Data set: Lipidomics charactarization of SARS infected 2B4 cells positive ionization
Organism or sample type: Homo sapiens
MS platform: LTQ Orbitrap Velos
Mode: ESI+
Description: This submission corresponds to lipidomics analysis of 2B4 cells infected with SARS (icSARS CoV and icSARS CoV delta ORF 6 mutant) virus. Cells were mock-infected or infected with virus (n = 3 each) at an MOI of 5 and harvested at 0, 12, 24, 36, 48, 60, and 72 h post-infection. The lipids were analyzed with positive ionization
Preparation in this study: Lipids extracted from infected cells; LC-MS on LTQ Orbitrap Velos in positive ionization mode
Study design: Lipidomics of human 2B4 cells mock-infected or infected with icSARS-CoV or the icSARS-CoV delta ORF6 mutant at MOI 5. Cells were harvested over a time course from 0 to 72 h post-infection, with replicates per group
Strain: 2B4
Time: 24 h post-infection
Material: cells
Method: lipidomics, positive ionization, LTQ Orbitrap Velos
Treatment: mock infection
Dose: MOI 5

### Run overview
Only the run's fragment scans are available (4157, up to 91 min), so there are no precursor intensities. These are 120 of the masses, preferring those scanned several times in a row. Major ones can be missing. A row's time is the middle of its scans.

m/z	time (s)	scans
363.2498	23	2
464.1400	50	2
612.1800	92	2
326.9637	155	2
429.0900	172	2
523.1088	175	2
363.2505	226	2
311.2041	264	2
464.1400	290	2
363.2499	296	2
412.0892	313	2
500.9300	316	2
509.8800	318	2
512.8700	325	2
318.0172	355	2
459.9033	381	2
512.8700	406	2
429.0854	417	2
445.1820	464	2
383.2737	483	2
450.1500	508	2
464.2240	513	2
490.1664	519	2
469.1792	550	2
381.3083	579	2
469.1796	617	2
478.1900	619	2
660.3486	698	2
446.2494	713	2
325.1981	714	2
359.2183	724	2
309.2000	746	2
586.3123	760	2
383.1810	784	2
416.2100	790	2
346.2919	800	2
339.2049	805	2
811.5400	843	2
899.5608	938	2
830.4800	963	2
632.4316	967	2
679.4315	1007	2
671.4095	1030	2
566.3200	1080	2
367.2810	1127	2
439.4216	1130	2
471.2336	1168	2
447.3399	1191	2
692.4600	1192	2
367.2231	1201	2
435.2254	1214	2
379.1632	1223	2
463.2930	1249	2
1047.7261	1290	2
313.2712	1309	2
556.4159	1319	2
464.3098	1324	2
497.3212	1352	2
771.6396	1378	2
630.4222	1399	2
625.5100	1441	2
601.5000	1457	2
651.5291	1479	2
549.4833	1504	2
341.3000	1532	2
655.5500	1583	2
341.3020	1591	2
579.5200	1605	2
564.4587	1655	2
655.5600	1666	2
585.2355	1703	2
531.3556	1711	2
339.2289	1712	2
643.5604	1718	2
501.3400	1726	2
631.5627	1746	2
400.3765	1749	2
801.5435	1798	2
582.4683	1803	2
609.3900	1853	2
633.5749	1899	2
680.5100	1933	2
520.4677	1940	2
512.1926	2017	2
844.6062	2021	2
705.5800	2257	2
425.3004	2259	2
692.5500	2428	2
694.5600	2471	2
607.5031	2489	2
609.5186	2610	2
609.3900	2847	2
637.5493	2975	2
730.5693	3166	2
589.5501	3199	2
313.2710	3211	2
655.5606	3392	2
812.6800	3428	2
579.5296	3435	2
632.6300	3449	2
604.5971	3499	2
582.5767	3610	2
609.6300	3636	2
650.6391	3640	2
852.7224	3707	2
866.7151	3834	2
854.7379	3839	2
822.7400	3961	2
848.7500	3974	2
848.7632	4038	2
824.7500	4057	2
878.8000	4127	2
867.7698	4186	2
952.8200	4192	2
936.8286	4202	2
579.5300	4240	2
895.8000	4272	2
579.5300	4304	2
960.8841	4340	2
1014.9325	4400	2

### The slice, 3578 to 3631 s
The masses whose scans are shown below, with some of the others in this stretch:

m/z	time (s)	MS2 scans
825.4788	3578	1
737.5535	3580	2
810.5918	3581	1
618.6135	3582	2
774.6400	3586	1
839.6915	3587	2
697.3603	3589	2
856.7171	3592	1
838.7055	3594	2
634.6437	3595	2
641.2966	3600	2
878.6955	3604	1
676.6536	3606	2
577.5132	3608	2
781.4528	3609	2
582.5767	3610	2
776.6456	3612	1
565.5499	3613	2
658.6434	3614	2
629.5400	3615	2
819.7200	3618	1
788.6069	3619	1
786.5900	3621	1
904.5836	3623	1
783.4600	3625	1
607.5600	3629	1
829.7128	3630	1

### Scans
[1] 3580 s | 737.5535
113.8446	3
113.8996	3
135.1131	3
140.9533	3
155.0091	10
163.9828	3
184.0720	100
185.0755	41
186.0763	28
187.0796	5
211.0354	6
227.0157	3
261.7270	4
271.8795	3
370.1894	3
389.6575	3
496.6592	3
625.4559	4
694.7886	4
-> Likely the lipid SM 37:5;O2 (C42H77N2O6P, [M+H]+). This scan alone may not settle the call.

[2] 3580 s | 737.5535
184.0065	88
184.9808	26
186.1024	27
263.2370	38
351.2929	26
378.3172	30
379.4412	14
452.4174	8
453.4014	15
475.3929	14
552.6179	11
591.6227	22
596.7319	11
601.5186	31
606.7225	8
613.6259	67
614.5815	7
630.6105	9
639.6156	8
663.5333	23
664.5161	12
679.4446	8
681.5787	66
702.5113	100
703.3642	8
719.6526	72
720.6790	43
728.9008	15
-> Tentative composition C42H78N2O6P+. This scan alone may not settle the call.

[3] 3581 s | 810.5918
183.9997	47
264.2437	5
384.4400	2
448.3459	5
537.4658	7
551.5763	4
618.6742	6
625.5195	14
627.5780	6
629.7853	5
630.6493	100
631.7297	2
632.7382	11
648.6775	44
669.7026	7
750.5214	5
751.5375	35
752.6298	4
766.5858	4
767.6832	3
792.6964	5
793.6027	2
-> Tentative composition C46H85NO8P+. This scan alone may not settle the call.

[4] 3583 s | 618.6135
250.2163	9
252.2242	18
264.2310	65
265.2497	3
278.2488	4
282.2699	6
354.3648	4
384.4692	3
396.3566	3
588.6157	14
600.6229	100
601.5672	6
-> Composition C41H80NO2+; not identified further. This scan alone may not settle the call. Some main peaks are unassigned, so the spectrum may be mixed.

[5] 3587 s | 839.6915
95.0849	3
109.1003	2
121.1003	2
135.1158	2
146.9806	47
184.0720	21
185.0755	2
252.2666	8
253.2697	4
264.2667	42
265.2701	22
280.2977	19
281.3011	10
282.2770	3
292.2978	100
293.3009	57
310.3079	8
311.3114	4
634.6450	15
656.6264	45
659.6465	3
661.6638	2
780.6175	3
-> Tentatively the lipid SM 42:0;O2 (C47H97N2O6P, [M+Na]+).

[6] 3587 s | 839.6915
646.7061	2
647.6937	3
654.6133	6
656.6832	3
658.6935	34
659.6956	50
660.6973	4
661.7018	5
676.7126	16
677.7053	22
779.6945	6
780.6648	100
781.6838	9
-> Tentative composition C47H97N2NaO6P+. This scan alone may not settle the call.

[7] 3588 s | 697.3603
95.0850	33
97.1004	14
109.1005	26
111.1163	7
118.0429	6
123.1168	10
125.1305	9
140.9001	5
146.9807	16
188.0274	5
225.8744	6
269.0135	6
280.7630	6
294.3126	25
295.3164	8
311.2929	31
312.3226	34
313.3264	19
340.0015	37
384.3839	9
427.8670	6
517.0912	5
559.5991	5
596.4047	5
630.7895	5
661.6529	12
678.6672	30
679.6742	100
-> Fragments with one fitting formula: 111.1163 C8H15+, 109.1005 C8H13+, 97.1004 C7H13+, 95.0850 C7H11+.

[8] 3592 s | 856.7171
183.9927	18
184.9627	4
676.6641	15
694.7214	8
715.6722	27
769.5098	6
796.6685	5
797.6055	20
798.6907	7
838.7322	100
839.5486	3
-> Tentative composition C50H98NO9+. This scan alone may not settle the call. Some main peaks are unassigned, so the spectrum may be mixed.

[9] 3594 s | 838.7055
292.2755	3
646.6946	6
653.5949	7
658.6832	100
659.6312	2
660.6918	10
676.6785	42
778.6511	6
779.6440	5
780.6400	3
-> C50H96NO8+; most likely C50H95NO8 as [M+H]+. No structure assigned. This scan alone may not settle the call.

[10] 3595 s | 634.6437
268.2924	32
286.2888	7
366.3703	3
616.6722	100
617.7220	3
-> Tentative composition C42H84NO2+. Some main peaks are unassigned, so the spectrum may be mixed.

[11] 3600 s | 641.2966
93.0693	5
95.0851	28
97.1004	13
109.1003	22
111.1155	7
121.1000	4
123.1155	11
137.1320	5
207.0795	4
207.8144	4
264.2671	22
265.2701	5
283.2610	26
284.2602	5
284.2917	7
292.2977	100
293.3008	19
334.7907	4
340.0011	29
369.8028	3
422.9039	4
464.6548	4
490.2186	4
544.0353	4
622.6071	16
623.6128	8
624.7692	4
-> Fragments with one fitting formula: 123.1155 C9H15+, 111.1155 C8H15+, 109.1003 C8H13+, 97.1004 C7H13+, 95.0851 C7H11+.

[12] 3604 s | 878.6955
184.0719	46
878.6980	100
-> Tentative composition C52H97NO7P+. This scan alone may not settle the call.

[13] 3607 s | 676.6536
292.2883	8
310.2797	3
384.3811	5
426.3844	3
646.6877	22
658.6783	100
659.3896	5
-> Reads as inorganic or metal-containing ion.

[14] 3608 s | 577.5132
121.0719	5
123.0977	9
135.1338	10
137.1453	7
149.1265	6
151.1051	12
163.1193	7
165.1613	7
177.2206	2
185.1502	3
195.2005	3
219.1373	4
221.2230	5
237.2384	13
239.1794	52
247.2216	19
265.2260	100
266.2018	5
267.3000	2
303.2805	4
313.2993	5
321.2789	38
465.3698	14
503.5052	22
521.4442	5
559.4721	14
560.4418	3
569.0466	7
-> Composition C37H69O4+; not identified further. This scan alone may not settle the call.

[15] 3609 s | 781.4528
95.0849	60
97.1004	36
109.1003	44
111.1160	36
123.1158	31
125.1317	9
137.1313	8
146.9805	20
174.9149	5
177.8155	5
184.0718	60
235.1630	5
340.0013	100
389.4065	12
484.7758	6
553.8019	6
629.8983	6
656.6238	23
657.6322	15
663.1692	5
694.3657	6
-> Fragments with one fitting formula: 123.1158 C9H15+, 111.1160 C8H15+, 109.1003 C8H13+, 97.1004 C7H13+, 95.0849 C7H11+.

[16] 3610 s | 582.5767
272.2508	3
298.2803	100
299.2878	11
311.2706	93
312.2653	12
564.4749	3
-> Tentative composition C37H76NO3+. This scan alone may not settle the call.

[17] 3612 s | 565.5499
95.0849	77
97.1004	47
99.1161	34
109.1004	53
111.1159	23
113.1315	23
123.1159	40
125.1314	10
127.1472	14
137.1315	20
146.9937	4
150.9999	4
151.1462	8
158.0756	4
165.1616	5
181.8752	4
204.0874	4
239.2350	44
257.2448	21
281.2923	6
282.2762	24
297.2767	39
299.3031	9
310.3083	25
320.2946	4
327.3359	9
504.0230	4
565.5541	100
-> Tentative composition C37H73O3+. Another ion of the same compound would help confirm this.

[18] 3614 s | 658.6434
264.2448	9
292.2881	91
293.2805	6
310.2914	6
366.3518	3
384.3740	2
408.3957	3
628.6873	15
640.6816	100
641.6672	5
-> Composition C44H84NO2+; not identified further. This scan alone may not settle the call. Some main peaks are unassigned, so the spectrum may be mixed.

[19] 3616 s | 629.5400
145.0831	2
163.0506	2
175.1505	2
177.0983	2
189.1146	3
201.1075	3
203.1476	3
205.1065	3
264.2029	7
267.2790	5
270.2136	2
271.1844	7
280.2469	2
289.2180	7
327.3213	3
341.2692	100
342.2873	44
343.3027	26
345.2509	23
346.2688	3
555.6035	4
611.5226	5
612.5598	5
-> Tentative composition C39H74NaO4+. Another ion of the same compound would help confirm this.

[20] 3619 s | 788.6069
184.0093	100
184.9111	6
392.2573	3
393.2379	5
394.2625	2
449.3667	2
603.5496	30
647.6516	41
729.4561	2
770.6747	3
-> Tentative composition C44H87NO8P+. This scan alone may not settle the call.

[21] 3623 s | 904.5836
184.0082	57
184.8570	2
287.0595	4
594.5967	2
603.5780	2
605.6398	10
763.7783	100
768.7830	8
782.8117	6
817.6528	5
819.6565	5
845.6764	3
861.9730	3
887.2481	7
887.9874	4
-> Tentative composition C47H87NO13P+. Some main peaks are unassigned, so the spectrum may be mixed.

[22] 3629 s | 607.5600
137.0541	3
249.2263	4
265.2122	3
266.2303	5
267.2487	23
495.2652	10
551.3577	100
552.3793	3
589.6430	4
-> Composition C39H75O4+; not identified further. This scan alone may not settle the call.

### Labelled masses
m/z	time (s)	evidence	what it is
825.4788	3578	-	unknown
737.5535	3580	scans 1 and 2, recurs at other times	likely SM 37:5;O2, C42H77N2O6P [M+H]+ (perhaps background, or a peak's tail)
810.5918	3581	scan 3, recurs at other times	tentatively C46H85NO8P+ (perhaps background, or a peak's tail)
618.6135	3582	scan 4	probably C41H80NO2+ (the spectrum may be mixed)
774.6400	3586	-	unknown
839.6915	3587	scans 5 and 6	tentatively SM 42:0;O2, C47H97N2O6P [M+Na]+
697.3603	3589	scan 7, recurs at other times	unknown (perhaps background, or a peak's tail)
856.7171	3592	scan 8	tentatively C50H98NO9+ (the spectrum may be mixed)
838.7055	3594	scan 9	probably C50H95NO8 [M+H]+
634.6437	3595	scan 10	tentatively C42H84NO2+ (the spectrum may be mixed)
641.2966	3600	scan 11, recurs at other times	unknown (perhaps background, or a peak's tail)
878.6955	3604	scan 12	tentatively C52H97NO7P+
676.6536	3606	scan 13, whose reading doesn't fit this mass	unknown
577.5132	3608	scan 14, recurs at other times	probably C37H69O4+ (perhaps background, or a peak's tail)
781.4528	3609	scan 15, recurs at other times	unknown (perhaps background, or a peak's tail)
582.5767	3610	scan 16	tentatively C37H76NO3+
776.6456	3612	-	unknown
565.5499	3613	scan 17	tentatively C37H73O3+
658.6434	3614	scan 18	probably C44H84NO2+ (the spectrum may be mixed)
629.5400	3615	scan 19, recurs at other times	tentatively C39H74NaO4+ (perhaps background, or a peak's tail)
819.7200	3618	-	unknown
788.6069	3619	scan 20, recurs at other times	tentatively C44H87NO8P+ (perhaps background, or a peak's tail)
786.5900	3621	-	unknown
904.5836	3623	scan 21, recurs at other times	tentatively C47H87NO13P+ (the spectrum may be mixed) (perhaps background, or a peak's tail)
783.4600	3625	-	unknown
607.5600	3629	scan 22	probably C39H75O4+
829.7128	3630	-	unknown